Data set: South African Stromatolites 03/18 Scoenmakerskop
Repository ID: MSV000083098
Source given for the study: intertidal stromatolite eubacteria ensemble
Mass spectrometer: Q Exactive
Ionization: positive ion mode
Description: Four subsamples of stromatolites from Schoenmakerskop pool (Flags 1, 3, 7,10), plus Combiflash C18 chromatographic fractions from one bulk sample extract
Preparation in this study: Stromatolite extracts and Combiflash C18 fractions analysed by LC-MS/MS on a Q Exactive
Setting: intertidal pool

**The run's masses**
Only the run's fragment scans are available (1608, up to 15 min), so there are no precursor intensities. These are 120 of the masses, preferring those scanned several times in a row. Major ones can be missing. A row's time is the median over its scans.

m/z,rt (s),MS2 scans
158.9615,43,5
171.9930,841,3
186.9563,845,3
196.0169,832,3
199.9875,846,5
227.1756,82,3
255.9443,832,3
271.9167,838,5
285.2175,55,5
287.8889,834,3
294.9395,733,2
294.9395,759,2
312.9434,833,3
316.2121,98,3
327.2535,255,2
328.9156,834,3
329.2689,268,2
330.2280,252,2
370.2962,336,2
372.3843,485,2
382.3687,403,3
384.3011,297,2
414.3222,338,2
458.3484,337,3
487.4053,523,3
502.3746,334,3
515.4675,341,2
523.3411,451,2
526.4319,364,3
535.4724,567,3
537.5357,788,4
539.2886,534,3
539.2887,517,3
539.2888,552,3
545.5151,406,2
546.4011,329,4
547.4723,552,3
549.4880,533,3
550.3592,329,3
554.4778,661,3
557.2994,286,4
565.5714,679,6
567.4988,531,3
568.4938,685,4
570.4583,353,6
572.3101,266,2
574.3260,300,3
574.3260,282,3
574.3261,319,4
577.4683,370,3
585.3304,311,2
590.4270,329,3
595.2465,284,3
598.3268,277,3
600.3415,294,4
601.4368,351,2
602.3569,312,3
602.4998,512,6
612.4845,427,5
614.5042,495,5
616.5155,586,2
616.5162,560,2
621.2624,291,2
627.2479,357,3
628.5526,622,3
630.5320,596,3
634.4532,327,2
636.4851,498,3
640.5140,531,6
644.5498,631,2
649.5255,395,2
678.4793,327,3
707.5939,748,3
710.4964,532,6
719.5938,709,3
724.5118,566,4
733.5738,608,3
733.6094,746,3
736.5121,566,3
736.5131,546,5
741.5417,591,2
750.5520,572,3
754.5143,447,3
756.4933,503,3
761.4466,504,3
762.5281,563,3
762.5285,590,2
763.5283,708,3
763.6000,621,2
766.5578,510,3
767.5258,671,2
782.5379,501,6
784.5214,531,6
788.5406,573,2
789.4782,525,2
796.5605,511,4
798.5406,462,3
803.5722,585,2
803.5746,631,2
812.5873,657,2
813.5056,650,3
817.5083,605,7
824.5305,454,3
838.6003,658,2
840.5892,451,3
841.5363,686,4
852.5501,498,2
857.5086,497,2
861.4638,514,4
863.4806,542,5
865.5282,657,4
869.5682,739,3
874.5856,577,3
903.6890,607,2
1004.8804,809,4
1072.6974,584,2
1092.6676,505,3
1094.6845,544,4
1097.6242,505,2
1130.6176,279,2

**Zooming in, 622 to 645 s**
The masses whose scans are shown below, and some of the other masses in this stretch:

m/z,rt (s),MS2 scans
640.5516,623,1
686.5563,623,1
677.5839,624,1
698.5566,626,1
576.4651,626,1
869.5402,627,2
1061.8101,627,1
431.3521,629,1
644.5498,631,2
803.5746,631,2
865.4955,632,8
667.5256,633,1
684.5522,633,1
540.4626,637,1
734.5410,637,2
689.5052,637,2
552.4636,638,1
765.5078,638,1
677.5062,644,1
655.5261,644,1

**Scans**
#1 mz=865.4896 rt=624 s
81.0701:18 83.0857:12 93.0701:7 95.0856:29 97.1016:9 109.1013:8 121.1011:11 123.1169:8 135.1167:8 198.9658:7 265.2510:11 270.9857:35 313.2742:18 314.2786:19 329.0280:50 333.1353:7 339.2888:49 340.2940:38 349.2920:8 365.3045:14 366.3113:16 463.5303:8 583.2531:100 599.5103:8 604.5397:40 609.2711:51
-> By mass alone: 135.1167 C10H15+, 123.1169 C9H15+, 121.1011 C9H13+, 109.1013 C8H13+, 97.1016 C7H13+, 95.0856 C7H11+, 93.0701 C7H9+, 83.0857 C6H11+, 81.0701 C6H9+.

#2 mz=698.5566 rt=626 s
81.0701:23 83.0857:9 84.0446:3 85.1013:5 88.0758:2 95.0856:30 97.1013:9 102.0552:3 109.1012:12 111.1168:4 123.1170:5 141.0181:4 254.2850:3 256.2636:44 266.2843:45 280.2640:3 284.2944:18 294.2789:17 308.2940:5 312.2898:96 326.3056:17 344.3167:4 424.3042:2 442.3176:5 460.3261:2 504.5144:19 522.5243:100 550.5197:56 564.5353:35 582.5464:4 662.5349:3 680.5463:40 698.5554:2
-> Composition C40H76NO8+; not identified further. Estimated probability 0.98.
Chance of each structure for C40H77NO9 [M+H-H2O]+:
- CCCCCCCCCCCCCCCC(=O)NC(COC1OC(C(=O)O)C(O)C(O)C1O)C(O)CCCCCCCCCCCCCCC: 21%
- other: 79%
Peak formulas, by exact mass:
- m/z 81.0701 C6H9+
- m/z 83.0857 C6H11+
- m/z 85.1013 C6H13+
- m/z 95.0856 C7H11+
- m/z 97.1013 C7H13+
- m/z 109.1012 C8H13+
- m/z 111.1168 C8H15+
- m/z 123.1170 C9H15+
- m/z 141.0181 C6H5O4+
- m/z 256.2636 C16H34NO+
- m/z 266.2843 C18H36N+
- m/z 284.2944 C18H38NO+
- m/z 294.2789 C19H36NO+
- m/z 308.2940 C20H38NO+
- m/z 312.2898 C19H38NO2+
- m/z 326.3056 C20H40NO2+
- m/z 344.3167 C20H42NO3+
- m/z 442.3176 C24H44NO6+
- m/z 504.5144 C34H66NO+
- m/z 522.5243 C34H68NO2+
- m/z 550.5197 C35H68NO3+
- m/z 564.5353 C36H70NO3+
- m/z 582.5464 C36H72NO4+
- m/z 680.5463 C40H74NO7+
- m/z 698.5554 C40H76NO8+ precursor

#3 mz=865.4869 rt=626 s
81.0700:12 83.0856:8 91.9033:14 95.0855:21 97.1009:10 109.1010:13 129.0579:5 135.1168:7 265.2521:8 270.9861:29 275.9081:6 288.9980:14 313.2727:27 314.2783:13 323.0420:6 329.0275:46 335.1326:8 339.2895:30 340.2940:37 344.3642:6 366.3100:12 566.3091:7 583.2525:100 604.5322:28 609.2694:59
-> By mass alone: 135.1168 C10H15+, 109.1010 C8H13+, 97.1009 C7H13+, 95.0855 C7H11+, 83.0856 C6H11+, 81.0700 C6H9+.

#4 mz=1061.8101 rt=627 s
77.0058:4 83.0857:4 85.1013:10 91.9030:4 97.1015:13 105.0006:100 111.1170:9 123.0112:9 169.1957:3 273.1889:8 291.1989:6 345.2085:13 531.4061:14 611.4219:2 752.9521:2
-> Ion formula probably C60H117O10S2+. Estimated probability 0.58.
Peak formulas, by exact mass:
- m/z 85.1013 C6H13+
- m/z 97.1015 C7H13+
- m/z 105.0006 C3H5O2S+
- m/z 111.1170 C8H15+
- m/z 123.0112 C3H7O3S+
- m/z 273.1889 C15H29O2S+
- m/z 291.1989 C15H31O3S+
- m/z 345.2085 C18H33O4S+

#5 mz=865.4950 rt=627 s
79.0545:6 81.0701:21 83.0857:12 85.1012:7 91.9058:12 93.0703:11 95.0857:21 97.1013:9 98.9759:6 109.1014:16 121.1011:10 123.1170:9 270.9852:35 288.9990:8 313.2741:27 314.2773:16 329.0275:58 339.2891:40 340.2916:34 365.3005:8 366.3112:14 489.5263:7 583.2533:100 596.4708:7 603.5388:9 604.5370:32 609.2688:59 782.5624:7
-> By mass alone: 123.1170 C9H15+, 121.1011 C9H13+, 109.1014 C8H13+, 97.1013 C7H13+, 95.0857 C7H11+, 93.0703 C7H9+, 85.1012 C6H13+, 83.0857 C6H11+, 81.0701 C6H9+, 79.0545 C6H7+.

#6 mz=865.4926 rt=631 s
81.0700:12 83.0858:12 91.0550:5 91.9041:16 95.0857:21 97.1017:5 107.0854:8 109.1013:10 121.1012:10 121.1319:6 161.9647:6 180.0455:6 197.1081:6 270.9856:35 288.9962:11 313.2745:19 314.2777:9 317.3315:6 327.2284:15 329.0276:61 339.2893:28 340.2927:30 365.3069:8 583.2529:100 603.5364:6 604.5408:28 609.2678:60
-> By mass alone: 121.1012 C9H13+, 109.1013 C8H13+, 107.0854 C8H11+, 97.1017 C7H13+, 95.0857 C7H11+, 83.0858 C6H11+, 81.0700 C6H9+.

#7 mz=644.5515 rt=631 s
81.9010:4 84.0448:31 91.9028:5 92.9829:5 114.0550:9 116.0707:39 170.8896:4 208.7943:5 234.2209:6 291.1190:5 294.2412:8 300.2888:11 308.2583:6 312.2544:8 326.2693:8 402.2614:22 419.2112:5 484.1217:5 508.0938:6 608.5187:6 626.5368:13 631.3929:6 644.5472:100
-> By mass alone: 116.0707 C5H10NO2+, 114.0550 C5H8NO2+, 84.0448 C4H6NO+.

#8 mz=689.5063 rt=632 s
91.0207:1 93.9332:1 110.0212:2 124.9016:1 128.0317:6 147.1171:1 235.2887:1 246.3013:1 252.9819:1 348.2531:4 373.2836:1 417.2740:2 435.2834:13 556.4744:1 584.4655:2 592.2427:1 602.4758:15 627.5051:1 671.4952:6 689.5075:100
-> Tentatively CCCCCCCCC=CCCCC(CCCCCCCC(=O)NCC(=O)NC(CO)C(=O)O)OC(=O)CCCCCCCCCC or a related isomer (C38H70N2O7, [M+Na]+). This ion alone may not settle the call. Estimated probability 0.52.
Peak formulas, by exact mass:
- m/z 110.0212 C3H5NNaO2+
- m/z 128.0317 C3H7NNaO3+
- m/z 147.1171 C11H15+
- m/z 348.2531 C21H34NO3+
- m/z 373.2836 C21H38N2NaO2+
- m/z 417.2740 C22H38N2NaO4+
- m/z 435.2834 C22H40N2NaO5+
- m/z 556.4744 C36H62NO3+
- m/z 584.4655 C35H63NNaO4+
- m/z 602.4758 C35H65NNaO5+
- m/z 671.4952 C38H68N2NaO6+
- m/z 689.5075 C38H70N2NaO7+ precursor

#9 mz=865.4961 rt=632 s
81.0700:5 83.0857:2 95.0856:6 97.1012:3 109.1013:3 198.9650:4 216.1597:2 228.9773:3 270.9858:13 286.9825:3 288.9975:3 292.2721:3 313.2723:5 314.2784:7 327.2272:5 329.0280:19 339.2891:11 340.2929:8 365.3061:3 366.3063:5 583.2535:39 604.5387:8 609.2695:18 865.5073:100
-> By mass alone: 109.1013 C8H13+, 97.1012 C7H13+, 95.0856 C7H11+, 83.0857 C6H11+, 81.0700 C6H9+.

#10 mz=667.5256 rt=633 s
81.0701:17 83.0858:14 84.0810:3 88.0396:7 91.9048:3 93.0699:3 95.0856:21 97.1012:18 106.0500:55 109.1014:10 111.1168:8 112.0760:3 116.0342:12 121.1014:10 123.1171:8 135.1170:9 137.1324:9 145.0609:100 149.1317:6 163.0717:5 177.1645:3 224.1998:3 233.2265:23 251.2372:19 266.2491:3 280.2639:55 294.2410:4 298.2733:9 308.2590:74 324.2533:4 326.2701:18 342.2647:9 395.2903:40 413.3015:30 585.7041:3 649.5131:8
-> Elutes with scan 8, and the two masses fit one molecule, C38H70N2O7, as [M+Na]+ there and [M+H]+ here. That would make the ion C38H71N2O7+.
Chance of each structure for C38H70N2O7 [M+H]+:
- CCCCCCC=CCCCCCCCC(=O)OC(CCCCCCCC)CCCCCCCC(=O)NCC(=O)NC(CO)C(=O)O: 11%
- CC(C)CCCCCCCCC=CCCC(=O)OC(CCCCCCCCCCCC(C)C)CC(=O)NCC(=O)NC(CO)C(=O)O (in silico): 3%
- other: 86%
Peak formulas, by exact mass:
- m/z 81.0701 C6H9+
- m/z 83.0858 C6H11+
- m/z 88.0396 C3H6NO2+
- m/z 95.0856 C7H11+
- m/z 97.1012 C7H13+
- m/z 106.0500 C3H8NO3+
- m/z 109.1014 C8H13+
- m/z 111.1168 C8H15+
- m/z 116.0342 C4H6NO3+
- m/z 121.1014 C9H13+
- m/z 123.1171 C9H15+
- m/z 135.1170 C10H15+
- m/z 137.1324 C10H17+
- m/z 145.0609 C5H9N2O3+
- m/z 163.0717 C5H11N2O4+
- m/z 233.2265 C17H29+
- m/z 251.2372 C17H31O+
- m/z 280.2639 C18H34NO+
- m/z 298.2733 C18H36NO2+
- m/z 308.2590 C19H34NO2+
- m/z 326.2701 C19H36NO3+
- m/z 342.2647 C19H36NO4+
- m/z 395.2903 C22H39N2O4+
- m/z 413.3015 C22H41N2O5+
- m/z 649.5131 C38H69N2O6+

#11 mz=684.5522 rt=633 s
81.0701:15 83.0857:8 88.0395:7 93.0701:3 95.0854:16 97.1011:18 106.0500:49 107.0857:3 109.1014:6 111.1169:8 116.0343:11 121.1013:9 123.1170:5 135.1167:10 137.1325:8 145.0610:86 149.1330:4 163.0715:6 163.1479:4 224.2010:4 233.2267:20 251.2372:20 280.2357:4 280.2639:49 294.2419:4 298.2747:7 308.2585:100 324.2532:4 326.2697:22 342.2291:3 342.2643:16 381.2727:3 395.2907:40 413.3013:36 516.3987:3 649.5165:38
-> Appears at about the same time as scan 8, and the two masses fit one molecule, C38H70N2O7, as [M+Na]+ there and [M+NH4]+ here. Without that clue: Tentatively CCCCC=CCCCCCCCC(=O)OC(CCCCCCCCCC)CCCCCCCC(=O)NCC(=O)NC(CO)C(=O)O or a related isomer (C38H70N2O7, [M+NH4]+). Estimated probability 0.51. Class: Carboxylic acids and derivatives.
Peak formulas, by exact mass:
- m/z 81.0701 C6H9+
- m/z 83.0857 C6H11+
- m/z 88.0395 C3H6NO2+
- m/z 95.0854 C7H11+
- m/z 97.1011 C7H13+
- m/z 106.0500 C3H8NO3+
- m/z 109.1014 C8H13+
- m/z 111.1169 C8H15+
- m/z 116.0343 C4H6NO3+
- m/z 121.1013 C9H13+
- m/z 123.1170 C9H15+
- m/z 135.1167 C10H15+
- m/z 137.1325 C10H17+
- m/z 145.0610 C5H9N2O3+
- m/z 149.1330 C11H17+
- m/z 163.0715 C5H11N2O4+
- m/z 224.2010 C14H26NO+
- m/z 233.2267 C17H29+
- m/z 251.2372 C17H31O+
- m/z 280.2639 C18H34NO+
- m/z 298.2747 C18H36NO2+
- m/z 308.2585 C19H34NO2+
- m/z 324.2532 C19H34NO3+
- m/z 326.2697 C19H36NO3+
- m/z 342.2643 C19H36NO4+
- m/z 395.2907 C22H39N2O4+
- m/z 413.3013 C22H41N2O5+
- m/z 649.5165 C38H69N2O6+

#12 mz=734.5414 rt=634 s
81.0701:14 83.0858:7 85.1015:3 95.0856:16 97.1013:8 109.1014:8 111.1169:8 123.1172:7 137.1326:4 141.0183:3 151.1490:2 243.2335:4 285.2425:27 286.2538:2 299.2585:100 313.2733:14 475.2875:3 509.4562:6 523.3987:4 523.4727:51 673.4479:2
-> C39H76NO11+; most likely C39H72O11 as [M+NH4]+. No structure assigned. Estimated probability 0.93.
Chance of each structure for C39H72O11 [M+NH4]+:
- CCCCCCCCCCCCCCC(=O)OCC(COC1OC(C(=O)O)C(O)C(O)C1O)OC(=O)CCCCCCCCCCCCCC: 49%
- other: 51%
Peak formulas, by exact mass:
- m/z 81.0701 C6H9+
- m/z 83.0858 C6H11+
- m/z 95.0856 C7H11+
- m/z 97.1013 C7H13+
- m/z 109.1014 C8H13+
- m/z 111.1169 C8H15+
- m/z 123.1172 C9H15+
- m/z 137.1326 C10H17+
- m/z 285.2425 C17H33O3+
- m/z 299.2585 C18H35O3+
- m/z 313.2733 C19H37O3+
- m/z 509.4562 C32H61O4+
- m/z 523.4727 C33H63O4+

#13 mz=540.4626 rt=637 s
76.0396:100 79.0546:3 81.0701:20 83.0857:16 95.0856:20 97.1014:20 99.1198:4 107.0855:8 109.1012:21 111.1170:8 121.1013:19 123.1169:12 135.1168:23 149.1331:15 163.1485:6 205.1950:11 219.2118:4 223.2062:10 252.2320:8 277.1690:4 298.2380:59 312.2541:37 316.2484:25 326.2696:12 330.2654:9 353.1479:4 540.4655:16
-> Composition C32H62NO5+; not identified further. Estimated probability 1.00.
Peak formulas, by exact mass:
- m/z 76.0396 C2H6NO2+
- m/z 81.0701 C6H9+
- m/z 83.0857 C6H11+
- m/z 95.0856 C7H11+
- m/z 97.1014 C7H13+
- m/z 107.0855 C8H11+
- m/z 109.1012 C8H13+
- m/z 111.1170 C8H15+
- m/z 121.1013 C9H13+
- m/z 123.1169 C9H15+
- m/z 135.1168 C10H15+
- m/z 149.1331 C11H17+
- m/z 163.1485 C12H19+
- m/z 205.1950 C15H25+
- m/z 219.2118 C16H27+
- m/z 223.2062 C15H27O+
- m/z 252.2320 C16H30NO+
- m/z 298.2380 C17H32NO3+
- m/z 312.2541 C18H34NO3+
- m/z 316.2484 C17H34NO4+
- m/z 326.2696 C19H36NO3+
- m/z 330.2654 C18H36NO4+
- m/z 540.4655 C32H62NO5+ precursor

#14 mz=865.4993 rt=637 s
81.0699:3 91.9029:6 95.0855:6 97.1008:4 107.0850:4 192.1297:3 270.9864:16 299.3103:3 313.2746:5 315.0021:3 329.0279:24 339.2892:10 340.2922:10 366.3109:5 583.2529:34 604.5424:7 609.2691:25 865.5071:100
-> By mass alone: 107.0850 C8H11+, 97.1008 C7H13+, 95.0855 C7H11+, 81.0699 C6H9+.

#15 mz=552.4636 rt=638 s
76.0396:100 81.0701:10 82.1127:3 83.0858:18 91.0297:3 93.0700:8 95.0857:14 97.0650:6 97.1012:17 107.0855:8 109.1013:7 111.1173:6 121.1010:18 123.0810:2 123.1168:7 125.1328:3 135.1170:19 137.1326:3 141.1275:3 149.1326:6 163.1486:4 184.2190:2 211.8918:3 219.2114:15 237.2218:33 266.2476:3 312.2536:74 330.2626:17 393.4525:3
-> C33H62NO5+; most likely C33H61NO5 as [M+H]+. No structure assigned. Estimated probability 0.93.
Chance of each structure for C33H61NO5 [M+H]+:
- CC(C)CCCCCCCC=CCCC(=O)OC(CCCCCCCCCCC(C)C)CC(=O)NCC(=O)O: 18%
- 2-[8-[(Z)-pentadec-9-enoyl]oxyhexadecanoylamino]acetic acid, CCCCCC=CCCCCCCCC(=O)OC(CCCCCCCC)CCCCCCC(=O)NCC(=O)O: 6%
- 2-[8-[(Z)-hexadec-9-enoyl]oxypentadecanoylamino]acetic acid, CCCCCCC=CCCCCCCCC(=O)OC(CCCCCCC)CCCCCCC(=O)NCC(=O)O: 3%
- other: 73%
Peak formulas, by exact mass:
- m/z 76.0396 C2H6NO2+
- m/z 81.0701 C6H9+
- m/z 83.0858 C6H11+
- m/z 93.0700 C7H9+
- m/z 95.0857 C7H11+
- m/z 97.0650 C6H9O+
- m/z 97.1012 C7H13+
- m/z 107.0855 C8H11+
- m/z 109.1013 C8H13+
- m/z 111.1173 C8H15+
- m/z 121.1010 C9H13+
- m/z 123.1168 C9H15+
- m/z 135.1170 C10H15+
- m/z 149.1326 C11H17+
- m/z 219.2114 C16H27+
- m/z 237.2218 C16H29O+
- m/z 312.2536 C18H34NO3+

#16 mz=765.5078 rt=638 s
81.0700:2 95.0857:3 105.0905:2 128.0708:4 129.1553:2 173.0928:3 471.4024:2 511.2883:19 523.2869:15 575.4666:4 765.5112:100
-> By mass alone: 128.0708 C6H10NO2+, 105.0905 C5H13O2+, 95.0857 C7H11+, 81.0700 C6H9+.

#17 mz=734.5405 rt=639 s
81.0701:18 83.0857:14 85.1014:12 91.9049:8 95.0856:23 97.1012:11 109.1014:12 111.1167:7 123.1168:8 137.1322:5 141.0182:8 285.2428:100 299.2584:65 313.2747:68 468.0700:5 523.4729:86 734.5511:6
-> By mass alone: 137.1322 C10H17+, 123.1168 C9H15+, 111.1167 C8H15+, 109.1014 C8H13+, 97.1012 C7H13+, 95.0856 C7H11+, 85.1014 C6H13+, 83.0857 C6H11+, 81.0701 C6H9+. Tentative formulas, best first: C39H76NO11+ 0.41.

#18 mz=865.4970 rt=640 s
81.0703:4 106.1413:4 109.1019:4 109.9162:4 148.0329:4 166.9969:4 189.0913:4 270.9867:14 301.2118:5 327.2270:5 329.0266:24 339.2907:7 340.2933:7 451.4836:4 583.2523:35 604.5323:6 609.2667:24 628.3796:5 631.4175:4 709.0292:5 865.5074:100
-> By mass alone: 109.1019 C8H13+, 81.0703 C6H9+.

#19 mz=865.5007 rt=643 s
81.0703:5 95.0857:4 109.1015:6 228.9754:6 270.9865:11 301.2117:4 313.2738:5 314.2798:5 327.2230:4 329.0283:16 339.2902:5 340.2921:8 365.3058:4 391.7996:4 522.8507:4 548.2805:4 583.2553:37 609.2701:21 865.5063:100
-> By mass alone: 109.1015 C8H13+, 95.0857 C7H11+, 81.0703 C6H9+.

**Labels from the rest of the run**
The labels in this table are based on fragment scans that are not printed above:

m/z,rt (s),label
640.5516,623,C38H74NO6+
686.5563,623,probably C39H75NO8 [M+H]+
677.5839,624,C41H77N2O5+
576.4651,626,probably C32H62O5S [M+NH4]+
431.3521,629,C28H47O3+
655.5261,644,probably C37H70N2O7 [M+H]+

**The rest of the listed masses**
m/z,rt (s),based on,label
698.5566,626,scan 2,C40H76NO8+
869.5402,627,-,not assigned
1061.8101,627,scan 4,tentatively C60H117O10S2+
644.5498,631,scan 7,not assigned
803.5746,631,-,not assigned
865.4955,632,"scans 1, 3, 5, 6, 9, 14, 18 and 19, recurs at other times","not assigned (perhaps background, or a peak's tail)"
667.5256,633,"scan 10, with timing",probably [M+H]+ of the molecule that gives 684.5522 (C38H70N2O7)
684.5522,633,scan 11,"tentatively CCCCC=CCCCCCCCC(=O)OC(CCCCCCCCCC)CCCCCCCC(=O)NCC(=O)NC(CO)C(=O)O or an isomer, C38H70N2O7 [M+NH4]+"
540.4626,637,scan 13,C32H62NO5+
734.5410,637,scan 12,probably C39H72O11 [M+NH4]+
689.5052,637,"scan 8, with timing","tentatively CCCCCCCCC=CCCCC(CCCCCCCC(=O)NCC(=O)NC(CO)C(=O)O)OC(=O)CCCCCCCCCC or an isomer, C38H70N2O7 [M+Na]+, though it may just be [M+Na]+ of the molecule that gives 684.5522 (C38H70N2O7)"
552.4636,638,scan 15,probably C33H61NO5 [M+H]+
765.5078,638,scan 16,not assigned
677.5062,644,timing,probably [M+Na]+ of the molecule that gives 655.5261 (C37H70N2O7)

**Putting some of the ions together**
- At 633 s, 2 masses probably come from one molecule, tentatively CCCCC=CCCCCCCCC(=O)OC(CCCCCCCCCC)CCCCCCCC(=O)NCC(=O)NC(CO)C(=O)O or an isomer (C38H70N2O7): 684.5522 [M+NH4]+ and 667.5256 [M+H]+.
- At 644 s, 2 masses probably come from one molecule, C37H70N2O7: 655.5261 [M+H]+ and 677.5062 [M+Na]+.